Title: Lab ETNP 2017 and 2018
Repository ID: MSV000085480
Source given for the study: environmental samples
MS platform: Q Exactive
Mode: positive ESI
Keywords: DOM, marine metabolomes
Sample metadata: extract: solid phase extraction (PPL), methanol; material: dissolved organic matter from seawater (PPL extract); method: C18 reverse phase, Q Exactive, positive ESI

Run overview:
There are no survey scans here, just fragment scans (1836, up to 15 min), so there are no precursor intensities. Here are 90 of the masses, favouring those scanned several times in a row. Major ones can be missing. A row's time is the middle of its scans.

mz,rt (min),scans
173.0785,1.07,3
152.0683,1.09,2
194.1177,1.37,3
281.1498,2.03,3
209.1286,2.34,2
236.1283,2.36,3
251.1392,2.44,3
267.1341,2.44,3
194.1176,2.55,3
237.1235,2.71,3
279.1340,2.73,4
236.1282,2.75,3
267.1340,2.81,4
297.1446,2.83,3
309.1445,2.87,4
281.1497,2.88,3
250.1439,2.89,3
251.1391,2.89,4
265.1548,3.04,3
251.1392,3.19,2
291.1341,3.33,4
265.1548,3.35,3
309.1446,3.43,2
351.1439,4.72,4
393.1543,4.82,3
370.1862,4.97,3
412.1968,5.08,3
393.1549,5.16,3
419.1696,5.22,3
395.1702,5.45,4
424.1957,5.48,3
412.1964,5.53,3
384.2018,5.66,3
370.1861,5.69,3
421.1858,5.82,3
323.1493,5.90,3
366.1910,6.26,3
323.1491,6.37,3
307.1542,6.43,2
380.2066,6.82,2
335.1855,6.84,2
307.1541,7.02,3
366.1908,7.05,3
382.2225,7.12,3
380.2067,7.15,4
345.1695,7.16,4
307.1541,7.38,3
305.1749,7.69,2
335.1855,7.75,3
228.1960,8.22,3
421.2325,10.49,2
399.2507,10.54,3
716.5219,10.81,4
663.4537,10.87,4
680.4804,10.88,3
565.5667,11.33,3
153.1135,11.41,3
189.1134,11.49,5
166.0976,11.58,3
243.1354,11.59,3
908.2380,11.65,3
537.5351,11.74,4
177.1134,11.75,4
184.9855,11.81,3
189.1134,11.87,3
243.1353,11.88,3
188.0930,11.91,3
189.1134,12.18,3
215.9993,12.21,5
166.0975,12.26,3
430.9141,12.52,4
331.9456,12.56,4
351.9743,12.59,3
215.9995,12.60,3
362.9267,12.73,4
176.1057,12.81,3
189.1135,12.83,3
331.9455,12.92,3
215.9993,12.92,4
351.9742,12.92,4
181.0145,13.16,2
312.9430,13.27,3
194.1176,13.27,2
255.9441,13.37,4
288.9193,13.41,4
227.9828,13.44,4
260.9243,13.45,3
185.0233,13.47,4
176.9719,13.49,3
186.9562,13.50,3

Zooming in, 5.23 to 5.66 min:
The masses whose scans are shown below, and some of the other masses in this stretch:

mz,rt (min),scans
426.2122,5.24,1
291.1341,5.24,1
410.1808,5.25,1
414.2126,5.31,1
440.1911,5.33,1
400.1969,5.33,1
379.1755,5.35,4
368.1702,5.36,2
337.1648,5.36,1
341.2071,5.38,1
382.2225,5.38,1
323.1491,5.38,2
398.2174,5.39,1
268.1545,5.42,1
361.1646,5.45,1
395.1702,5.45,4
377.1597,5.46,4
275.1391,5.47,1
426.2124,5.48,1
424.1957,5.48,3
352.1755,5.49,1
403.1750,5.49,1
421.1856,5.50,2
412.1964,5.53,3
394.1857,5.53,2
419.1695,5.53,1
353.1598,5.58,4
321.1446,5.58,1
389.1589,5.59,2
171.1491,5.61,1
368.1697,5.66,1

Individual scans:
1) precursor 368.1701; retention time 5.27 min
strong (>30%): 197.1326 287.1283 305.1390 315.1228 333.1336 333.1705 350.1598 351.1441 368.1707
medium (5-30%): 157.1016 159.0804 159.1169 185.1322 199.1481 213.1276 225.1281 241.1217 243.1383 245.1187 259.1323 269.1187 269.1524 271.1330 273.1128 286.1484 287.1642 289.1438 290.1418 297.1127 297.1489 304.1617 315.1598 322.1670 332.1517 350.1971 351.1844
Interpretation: Ion formula C18H26NO7+; adduct and structure open. (p = 1.00).
Fragment ions: 368.1707 C18H26NO7+ precursor; 351.1441 C18H23O7+ (NH3 lost); 350.1598 C18H24NO6+ (H2O lost); 333.1336 C18H21O6+ (H2O + NH3 lost); 315.1228 C18H19O5+ (2 H2O + NH3 lost); 305.1390 C17H21O5+ (CH5NO2 lost); 297.1127 C18H17O4+; 289.1438 C17H21O4+ (CH5NO3 lost); 287.1283 C17H19O4+; 273.1128 C16H17O4+; 271.1330 C17H19O3+; 259.1323 C16H19O3+; 243.1383 C16H19O2+; 241.1217 C16H17O2+; 225.1281 C16H17O+; 213.1276 C15H17O+; 199.1481 C15H19+; 197.1326 C15H17+; 185.1322 C14H17+; 159.1169 C12H15+; 159.0804 C11H11O+; 157.1016 C12H13+

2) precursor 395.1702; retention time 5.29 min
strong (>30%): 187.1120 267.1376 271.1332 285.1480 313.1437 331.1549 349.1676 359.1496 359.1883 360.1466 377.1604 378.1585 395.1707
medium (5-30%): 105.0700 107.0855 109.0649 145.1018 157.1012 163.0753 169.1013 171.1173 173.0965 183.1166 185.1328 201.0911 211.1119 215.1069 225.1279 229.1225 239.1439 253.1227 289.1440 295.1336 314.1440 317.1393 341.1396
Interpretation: Likely formula C20H26O8 ([M+H]+, ion C20H27O8+). (p = 0.92). Class: Prenol lipids.
Fragment ions: 395.1707 C20H27O8+ precursor; 377.1604 C20H25O7+ (H2O lost); 359.1496 C20H23O6+ (2 H2O lost); 341.1396 C20H21O5+ (3 H2O lost); 331.1549 C19H23O5+ (CH2O2 + H2O lost); 317.1393 C18H21O5+ (C2H6O3 lost); 313.1437 C19H21O4+; 295.1336 C19H19O3+; 289.1440 C17H21O4+; 285.1480 C18H21O3+; 271.1332 C17H19O3+; 267.1376 C18H19O2+; 253.1227 C17H17O2+; 239.1439 C17H19O+; 229.1225 C15H17O2+; 225.1279 C16H17O+; 215.1069 C14H15O2+; 211.1119 C15H15O+; 201.0911 C13H13O2+; 187.1120 C13H15O+; 185.1328 C14H17+; 183.1166 C14H15+; 173.0965 C12H13O+; 171.1173 C13H15+; 169.1013 C13H13+; 163.0753 C10H11O2+; 157.1012 C12H13+; 145.1018 C11H13+; 109.0649 C7H9O+; 107.0855 C8H11+; 105.0700 C8H9+

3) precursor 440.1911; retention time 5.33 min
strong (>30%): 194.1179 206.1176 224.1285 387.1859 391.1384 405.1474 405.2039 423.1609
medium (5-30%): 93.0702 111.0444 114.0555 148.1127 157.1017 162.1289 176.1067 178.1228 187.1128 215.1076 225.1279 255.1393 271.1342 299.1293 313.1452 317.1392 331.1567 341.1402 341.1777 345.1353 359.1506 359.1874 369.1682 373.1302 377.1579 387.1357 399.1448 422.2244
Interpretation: Tentative composition C21H30NO9+. (p = 0.78).
Fragment ions: 391.1384 C20H23O8+; 359.1506 C20H23O6+; 317.1392 C18H21O5+; 225.1279 C16H17O+; 224.1285 C12H18NO3+; 215.1076 C14H15O2+; 206.1176 C12H16NO2+; 194.1179 C11H16NO2+; 187.1128 C13H15O+; 178.1228 C11H16NO+; 176.1067 C11H14NO+; 157.1017 C12H13+; 111.0444 C6H7O2+; 93.0702 C7H9+

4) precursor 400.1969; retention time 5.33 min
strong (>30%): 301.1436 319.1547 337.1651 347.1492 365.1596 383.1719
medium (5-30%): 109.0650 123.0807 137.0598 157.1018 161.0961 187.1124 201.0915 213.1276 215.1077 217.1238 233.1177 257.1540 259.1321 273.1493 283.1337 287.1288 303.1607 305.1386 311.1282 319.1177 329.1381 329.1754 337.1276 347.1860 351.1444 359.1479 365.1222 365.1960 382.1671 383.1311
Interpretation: Likely formula C19H26O8 ([M+NH4]+, ion C19H30NO8+). This scan alone may not settle the call. (p = 0.91).
Fragment ions: 365.1596 C19H25O7+ (H2O + NH3 lost); 351.1444 C18H23O7+; 347.1492 C19H23O6+ (2 H2O + NH3 lost); 337.1651 C18H25O6+ (CH5NO2 lost); 337.1276 C17H21O7+; 329.1381 C19H21O5+; 319.1547 C18H23O5+; 319.1177 C17H19O6+; 311.1282 C19H19O4+; 305.1386 C17H21O5+; 301.1436 C18H21O4+; 287.1288 C17H19O4+; 283.1337 C18H19O3+; 273.1493 C17H21O3+; 259.1321 C16H19O3+; 257.1540 C17H21O2+; 233.1177 C14H17O3+; 215.1077 C14H15O2+; 213.1276 C15H17O+; 201.0915 C13H13O2+; 187.1124 C13H15O+; 161.0961 C11H13O+; 157.1018 C12H13+; 137.0598 C8H9O2+; 123.0807 C8H11O+; 109.0650 C7H9O+

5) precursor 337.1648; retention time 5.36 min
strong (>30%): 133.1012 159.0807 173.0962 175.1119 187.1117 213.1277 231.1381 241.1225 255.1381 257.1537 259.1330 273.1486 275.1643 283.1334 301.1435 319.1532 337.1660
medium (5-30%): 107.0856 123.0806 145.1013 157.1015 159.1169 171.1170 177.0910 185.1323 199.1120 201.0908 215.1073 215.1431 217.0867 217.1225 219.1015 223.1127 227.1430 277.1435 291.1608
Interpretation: Ion formula C18H25O6+; adduct and structure open. (p = 1.00).
Fragment ions: 337.1660 C18H25O6+ precursor; 319.1532 C18H23O5+ (H2O lost); 301.1435 C18H21O4+ (2 H2O lost); 283.1334 C18H19O3+ (3 H2O lost); 277.1435 C16H21O4+ (C2H4O2 lost); 275.1643 C17H23O3+ (CH2O3 lost); 273.1486 C17H21O3+ (CH2O2 + H2O lost); 259.1330 C16H19O3+ (C2H6O3 lost); 257.1537 C17H21O2+ (CH4O4 lost); 255.1381 C17H19O2+; 241.1225 C16H17O2+; 231.1381 C15H19O2+; 227.1430 C16H19O+; 223.1127 C16H15O+; 219.1015 C13H15O3+; 217.1225 C14H17O2+; 217.0867 C13H13O3+; 215.1431 C15H19O+; 215.1073 C14H15O2+; 213.1277 C15H17O+; 201.0908 C13H13O2+; 199.1120 C14H15O+; 187.1117 C13H15O+; 185.1323 C14H17+; 177.0910 C11H13O2+; 175.1119 C12H15O+; 173.0962 C12H13O+; 171.1170 C13H15+; 159.1169 C12H15+; 159.0807 C11H11O+; 157.1015 C12H13+; 145.1013 C11H13+; 133.1012 C10H13+; 123.0806 C8H11O+; 107.0856 C8H11+

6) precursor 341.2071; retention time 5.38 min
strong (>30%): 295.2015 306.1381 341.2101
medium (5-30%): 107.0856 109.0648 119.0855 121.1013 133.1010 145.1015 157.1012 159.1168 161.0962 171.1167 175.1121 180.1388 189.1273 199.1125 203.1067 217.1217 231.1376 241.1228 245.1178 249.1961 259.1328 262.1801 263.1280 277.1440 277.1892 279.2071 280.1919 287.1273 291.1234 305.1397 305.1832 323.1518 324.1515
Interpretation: Precursor loses CH2O2 to 295.2015. Low-mass fragments fit 171.1167 C13H15+, 159.1168 C12H15+, 157.1012 C12H13+, 145.1015 C11H13+, 133.1010 C10H13+, 121.1013 C9H13+, 119.0855 C9H11+, 109.0648 C7H9O+, 107.0856 C8H11+.

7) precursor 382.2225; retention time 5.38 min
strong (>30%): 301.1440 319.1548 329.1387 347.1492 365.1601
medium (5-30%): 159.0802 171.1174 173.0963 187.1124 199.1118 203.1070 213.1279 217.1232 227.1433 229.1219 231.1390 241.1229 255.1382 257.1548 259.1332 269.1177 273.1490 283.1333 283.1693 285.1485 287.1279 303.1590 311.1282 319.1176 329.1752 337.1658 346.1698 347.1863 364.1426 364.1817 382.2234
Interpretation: Likely formula C20H28O6 ([M+NH4]+, ion C20H32NO6+).

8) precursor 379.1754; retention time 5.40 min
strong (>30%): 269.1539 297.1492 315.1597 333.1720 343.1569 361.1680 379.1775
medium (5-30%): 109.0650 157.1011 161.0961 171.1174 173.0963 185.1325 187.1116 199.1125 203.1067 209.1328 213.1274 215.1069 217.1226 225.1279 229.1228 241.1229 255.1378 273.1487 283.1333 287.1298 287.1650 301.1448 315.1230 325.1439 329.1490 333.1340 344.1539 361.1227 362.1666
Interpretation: Likely formula C20H26O7 ([M+H]+, ion C20H27O7+). (p = 0.92).
Fragment ions: 379.1775 C20H27O7+ precursor; 333.1340 C18H21O6+ (C2H6O lost); 325.1439 C20H21O4+ (3 H2O lost); 315.1597 C19H23O4+ (CH2O2 + H2O lost); 315.1230 C18H19O5+; 301.1448 C18H21O4+ (C2H6O3 lost); 297.1492 C19H21O3+; 287.1650 C18H23O3+ (C2H4O4 lost); 283.1333 C18H19O3+; 273.1487 C17H21O3+; 269.1539 C18H21O2+; 255.1378 C17H19O2+; 241.1229 C16H17O2+; 229.1228 C15H17O2+; 225.1279 C16H17O+; 217.1226 C14H17O2+; 215.1069 C14H15O2+; 213.1274 C15H17O+; 209.1328 C16H17+; 203.1067 C13H15O2+; 199.1125 C14H15O+; 187.1116 C13H15O+; 185.1325 C14H17+; 173.0963 C12H13O+; 171.1174 C13H15+; 161.0961 C11H13O+; 157.1011 C12H13+; 109.0650 C7H9O+

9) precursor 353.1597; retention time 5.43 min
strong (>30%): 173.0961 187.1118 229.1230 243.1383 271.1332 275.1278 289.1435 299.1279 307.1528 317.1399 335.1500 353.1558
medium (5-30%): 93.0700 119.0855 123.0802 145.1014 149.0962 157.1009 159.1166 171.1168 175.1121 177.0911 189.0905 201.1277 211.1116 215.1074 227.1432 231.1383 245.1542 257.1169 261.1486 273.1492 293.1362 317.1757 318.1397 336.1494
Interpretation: Precursor loses H2O to 335.1500, 2 H2O to 317.1399, 3 H2O to 299.1279, CH2O2 + H2O to 289.1435. Low-mass fragments fit 171.1168 C13H15+, 159.1166 C12H15+, 157.1009 C12H13+, 149.0962 C10H13O+, 145.1014 C11H13+, 123.0802 C8H11O+, 119.0855 C9H11+, 93.0700 C7H9+.

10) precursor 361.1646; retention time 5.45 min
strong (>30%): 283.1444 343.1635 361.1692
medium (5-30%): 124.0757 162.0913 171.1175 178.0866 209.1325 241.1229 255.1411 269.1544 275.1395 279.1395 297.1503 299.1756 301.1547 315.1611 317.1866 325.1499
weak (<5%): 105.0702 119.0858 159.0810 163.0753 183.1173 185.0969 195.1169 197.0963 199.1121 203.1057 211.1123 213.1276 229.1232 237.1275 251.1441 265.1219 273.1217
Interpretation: Low-mass fragments fit 171.1175 C13H15+, 124.0757 C7H10NO+.

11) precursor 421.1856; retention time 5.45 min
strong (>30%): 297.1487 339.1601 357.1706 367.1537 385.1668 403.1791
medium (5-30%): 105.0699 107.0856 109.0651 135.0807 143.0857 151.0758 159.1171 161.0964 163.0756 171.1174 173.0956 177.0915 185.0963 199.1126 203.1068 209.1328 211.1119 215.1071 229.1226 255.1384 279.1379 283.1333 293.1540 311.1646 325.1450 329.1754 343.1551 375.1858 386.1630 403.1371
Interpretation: Precursor loses 3 H2O to 367.1537, CH2O2 + H2O to 357.1706. Low-mass fragments fit 171.1174 C13H15+, 159.1171 C12H15+, 151.0758 C9H11O2+, 143.0857 C11H11+, 135.0807 C9H11O+, 109.0651 C7H9O+, 107.0856 C8H11+, 105.0699 C8H9+.

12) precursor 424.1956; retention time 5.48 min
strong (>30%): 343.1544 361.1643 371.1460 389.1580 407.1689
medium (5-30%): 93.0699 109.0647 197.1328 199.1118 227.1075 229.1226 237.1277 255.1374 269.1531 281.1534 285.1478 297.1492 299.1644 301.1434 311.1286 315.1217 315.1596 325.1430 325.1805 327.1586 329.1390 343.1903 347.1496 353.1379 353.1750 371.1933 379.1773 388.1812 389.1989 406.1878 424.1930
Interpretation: Ion formula C21H30NO8+; adduct and structure open. (p = 0.99).
Fragment ions: 424.1930 C21H30NO8+ precursor; 406.1878 C21H28NO7+ (H2O lost); 371.1933 C18H29NO7+•; 361.1643 C20H25O6+ (CH5NO2 lost); 353.1379 C21H21O5+; 347.1496 C19H23O6+ (C2H7NO2 lost); 343.1544 C20H23O5+; 329.1390 C19H21O5+; 327.1586 C20H23O4+; 325.1430 C20H21O4+; 315.1596 C19H23O4+; 311.1286 C19H19O4+; 301.1434 C18H21O4+; 299.1644 C19H23O3+; 297.1492 C19H21O3+; 285.1478 C18H21O3+; 281.1534 C19H21O2+; 269.1531 C18H21O2+; 255.1374 C17H19O2+; 229.1226 C15H17O2+; 227.1075 C15H15O2+; 199.1118 C14H15O+; 197.1328 C15H17+; 109.0647 C7H9O+; 93.0699 C7H9+

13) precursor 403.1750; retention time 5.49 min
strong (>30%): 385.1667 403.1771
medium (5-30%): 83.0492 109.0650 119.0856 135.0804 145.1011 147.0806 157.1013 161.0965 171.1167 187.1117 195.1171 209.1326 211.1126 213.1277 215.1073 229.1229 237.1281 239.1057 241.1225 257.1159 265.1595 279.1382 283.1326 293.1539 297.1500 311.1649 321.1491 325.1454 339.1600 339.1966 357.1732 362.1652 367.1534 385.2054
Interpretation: Tentative composition C22H27O7+. Another ion of the same compound would help confirm this. (p = 0.86).
Fragment ions: 403.1771 C22H27O7+ precursor; 367.1534 C22H23O5+ (2 H2O lost); 339.1600 C21H23O4+ (CH2O2 + H2O lost); 321.1491 C21H21O3+; 311.1649 C20H23O3+ (C2H4O4 lost); 293.1539 C20H21O2+; 283.1326 C18H19O3+; 279.1382 C19H19O2+; 265.1595 C19H21O+; 241.1225 C16H17O2+; 237.1281 C17H17O+; 229.1229 C15H17O2+; 215.1073 C14H15O2+; 213.1277 C15H17O+; 211.1126 C15H15O+; 209.1326 C16H17+; 195.1171 C15H15+; 187.1117 C13H15O+; 171.1167 C13H15+; 161.0965 C11H13O+; 157.1013 C12H13+; 147.0806 C10H11O+; 145.1011 C11H13+; 135.0804 C9H11O+; 119.0856 C9H11+; 109.0650 C7H9O+; 83.0492 C5H7O+

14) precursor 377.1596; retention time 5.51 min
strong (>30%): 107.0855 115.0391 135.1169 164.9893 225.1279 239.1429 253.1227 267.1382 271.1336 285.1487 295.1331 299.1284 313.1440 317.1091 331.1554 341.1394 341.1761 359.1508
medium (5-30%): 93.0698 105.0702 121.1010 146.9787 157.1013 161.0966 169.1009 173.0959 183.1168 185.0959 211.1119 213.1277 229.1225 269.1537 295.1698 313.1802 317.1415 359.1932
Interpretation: Likely formula C20H24O7 ([M+H]+, ion C20H25O7+). (p = 0.85).
Fragment ions: 341.1394 C20H21O5+ (2 H2O lost); 331.1554 C19H23O5+ (CH2O2 lost); 313.1440 C19H21O4+ (CH2O2 + H2O lost); 299.1284 C18H19O4+ (C2H6O3 lost); 295.1331 C19H19O3+; 285.1487 C18H21O3+ (C2H4O4 lost); 271.1336 C17H19O3+; 269.1537 C18H21O2+; 267.1382 C18H19O2+; 253.1227 C17H17O2+; 239.1429 C17H19O+; 229.1225 C15H17O2+; 225.1279 C16H17O+; 213.1277 C15H17O+; 211.1119 C15H15O+; 185.0959 C13H13O+; 183.1168 C14H15+; 173.0959 C12H13O+; 169.1009 C13H13+; 161.0966 C11H13O+; 157.1013 C12H13+; 135.1169 C10H15+; 121.1010 C9H13+; 115.0391 C5H7O3+; 107.0855 C8H11+; 105.0702 C8H9+; 93.0698 C7H9+
Ranked candidates for C20H24O7 [M+H]+: Ailanthone, C=C1C(O)C2(O)OCC34C(CC5C(C)=CC(=O)C(O)C5(C)C23)OC(=O)CC14: 0.44; Shinjudilactone, CC1=CC(=O)C(O)C2(C)C1CC1OC(=O)CC3C(C)C4(O)C(=O)OCC13C42: 0.12; other: 0.44

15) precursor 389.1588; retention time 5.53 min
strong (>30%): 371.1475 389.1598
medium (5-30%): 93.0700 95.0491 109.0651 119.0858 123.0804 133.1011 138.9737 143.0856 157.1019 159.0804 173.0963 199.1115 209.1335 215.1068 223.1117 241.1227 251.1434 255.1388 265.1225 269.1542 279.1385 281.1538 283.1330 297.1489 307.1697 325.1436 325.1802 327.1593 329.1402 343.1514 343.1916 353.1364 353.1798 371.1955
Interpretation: Tentative composition C21H25O7+. Another ion of the same compound would help confirm this. (p = 0.77).
Fragment ions: 389.1598 C21H25O7+ precursor; 327.1593 C20H23O4+ (CH2O3 lost); 325.1436 C20H21O4+ (CH2O2 + H2O lost); 297.1489 C19H21O3+ (C2H4O4 lost); 283.1330 C18H19O3+; 281.1538 C19H21O2+; 279.1385 C19H19O2+; 269.1542 C18H21O2+; 265.1225 C18H17O2+; 255.1388 C17H19O2+; 251.1434 C18H19O+; 241.1227 C16H17O2+; 223.1117 C16H15O+; 215.1068 C14H15O2+; 209.1335 C16H17+; 199.1115 C14H15O+; 173.0963 C12H13O+; 159.0804 C11H11O+; 157.1019 C12H13+; 143.0856 C11H11+; 133.1011 C10H13+; 123.0804 C8H11O+; 119.0858 C9H11+; 109.0651 C7H9O+; 95.0491 C6H7O+; 93.0700 C7H9+

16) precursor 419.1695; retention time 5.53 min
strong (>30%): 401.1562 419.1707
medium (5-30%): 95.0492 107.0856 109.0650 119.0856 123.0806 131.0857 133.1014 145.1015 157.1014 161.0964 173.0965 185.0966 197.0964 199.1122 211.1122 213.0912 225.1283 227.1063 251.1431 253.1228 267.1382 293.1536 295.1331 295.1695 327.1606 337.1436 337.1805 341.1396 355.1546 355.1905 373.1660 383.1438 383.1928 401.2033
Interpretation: Ion formula C22H27O8+; adduct and structure open. (p = 0.93).
Fragment ions: 419.1707 C22H27O8+ precursor; 373.1660 C21H25O6+ (CH2O2 lost); 355.1546 C21H23O5+ (CH2O2 + H2O lost); 341.1396 C20H21O5+ (C2H6O3 lost); 337.1436 C21H21O4+; 327.1606 C20H23O4+ (C2H4O4 lost); 295.1695 C20H23O2+; 295.1331 C19H19O3+; 293.1536 C20H21O2+; 267.1382 C18H19O2+; 253.1228 C17H17O2+; 251.1431 C18H19O+; 227.1063 C15H15O2+; 225.1283 C16H17O+; 213.0912 C14H13O2+; 211.1122 C15H15O+; 199.1122 C14H15O+; 197.0964 C14H13O+; 185.0966 C13H13O+; 173.0965 C12H13O+; 161.0964 C11H13O+; 157.1014 C12H13+; 145.1015 C11H13+; 133.1014 C10H13+; 131.0857 C10H11+; 123.0806 C8H11O+; 119.0856 C9H11+; 109.0650 C7H9O+; 107.0856 C8H11+; 95.0492 C6H7O+

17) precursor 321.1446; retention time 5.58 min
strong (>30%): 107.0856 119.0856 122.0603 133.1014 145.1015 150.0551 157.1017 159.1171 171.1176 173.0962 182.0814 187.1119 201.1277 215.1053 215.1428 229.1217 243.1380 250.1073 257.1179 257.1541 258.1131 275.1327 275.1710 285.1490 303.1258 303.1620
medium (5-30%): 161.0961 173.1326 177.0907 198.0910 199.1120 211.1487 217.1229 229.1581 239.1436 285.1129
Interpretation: Low-mass fragments fit 173.1326 C13H17+, 159.1171 C12H15+, 157.1017 C12H13+, 145.1015 C11H13+, 133.1014 C10H13+, 122.0603 C7H8NO+, 119.0856 C9H11+, 107.0856 C8H11+.

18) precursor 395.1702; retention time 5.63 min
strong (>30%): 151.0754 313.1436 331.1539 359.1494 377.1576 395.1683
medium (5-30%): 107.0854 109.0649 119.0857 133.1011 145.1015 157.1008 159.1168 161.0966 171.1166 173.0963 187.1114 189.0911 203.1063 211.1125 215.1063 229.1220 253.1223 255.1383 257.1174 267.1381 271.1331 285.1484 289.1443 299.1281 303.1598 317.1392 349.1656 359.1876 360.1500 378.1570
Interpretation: Likely formula C20H26O8 ([M+H]+, ion C20H27O8+). (p = 0.89).
Fragment ions: 395.1683 C20H27O8+ precursor; 359.1494 C20H23O6+ (2 H2O lost); 349.1656 C19H25O6+ (CH2O2 lost); 331.1539 C19H23O5+ (CH2O2 + H2O lost); 317.1392 C18H21O5+ (C2H6O3 lost); 313.1436 C19H21O4+; 303.1598 C18H23O4+ (C2H4O4 lost); 299.1281 C18H19O4+; 289.1443 C17H21O4+; 285.1484 C18H21O3+; 271.1331 C17H19O3+; 267.1381 C18H19O2+; 257.1174 C16H17O3+; 255.1383 C17H19O2+; 253.1223 C17H17O2+; 229.1220 C15H17O2+; 215.1063 C14H15O2+; 211.1125 C15H15O+; 203.1063 C13H15O2+; 189.0911 C12H13O2+; 187.1114 C13H15O+; 173.0963 C12H13O+; 171.1166 C13H15+; 161.0966 C11H13O+; 159.1168 C12H15+; 157.1008 C12H13+; 151.0754 C9H11O2+; 145.1015 C11H13+; 133.1011 C10H13+; 119.0857 C9H11+; 109.0649 C7H9O+; 107.0854 C8H11+

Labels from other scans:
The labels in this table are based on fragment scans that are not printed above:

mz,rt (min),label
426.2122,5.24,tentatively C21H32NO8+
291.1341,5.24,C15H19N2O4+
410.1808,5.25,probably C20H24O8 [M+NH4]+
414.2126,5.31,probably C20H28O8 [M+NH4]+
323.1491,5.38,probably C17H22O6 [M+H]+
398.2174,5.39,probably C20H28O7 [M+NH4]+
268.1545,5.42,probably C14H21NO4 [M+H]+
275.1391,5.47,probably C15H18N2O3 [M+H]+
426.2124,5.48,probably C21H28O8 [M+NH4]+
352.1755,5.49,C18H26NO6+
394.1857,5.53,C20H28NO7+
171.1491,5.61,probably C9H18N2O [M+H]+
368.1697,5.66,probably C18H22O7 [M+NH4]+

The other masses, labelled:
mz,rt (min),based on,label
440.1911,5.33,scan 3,tentatively C21H30NO9+
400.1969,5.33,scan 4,probably C19H26O8 [M+NH4]+
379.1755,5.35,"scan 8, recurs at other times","probably C20H26O7 [M+H]+ (perhaps background, or a peak's tail)"
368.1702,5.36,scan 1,C18H26NO7+
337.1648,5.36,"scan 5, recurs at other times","C18H25O6+ (perhaps background, or a peak's tail)"
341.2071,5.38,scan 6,not assigned
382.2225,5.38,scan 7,probably C20H28O6 [M+NH4]+
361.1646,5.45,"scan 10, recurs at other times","not assigned (perhaps background, or a peak's tail)"
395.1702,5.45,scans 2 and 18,probably C20H26O8 [M+H]+
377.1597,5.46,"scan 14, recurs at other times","probably C20H24O7 [M+H]+ (perhaps background, or a peak's tail)"
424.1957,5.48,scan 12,C21H30NO8+
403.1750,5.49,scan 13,tentatively C22H27O7+
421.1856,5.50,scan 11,not assigned
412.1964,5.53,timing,probably [M+NH4]+ of the molecule that gives 395.1702 (C20H26O8)
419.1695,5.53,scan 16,C22H27O8+
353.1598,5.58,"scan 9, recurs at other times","not assigned (perhaps background, or a peak's tail)"
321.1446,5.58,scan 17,not assigned
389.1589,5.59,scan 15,tentatively C21H25O7+

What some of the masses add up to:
- At 5.45 min, 2 masses probably come from one molecule, C20H26O8: 395.1702 [M+H]+ and 412.1964 [M+NH4]+.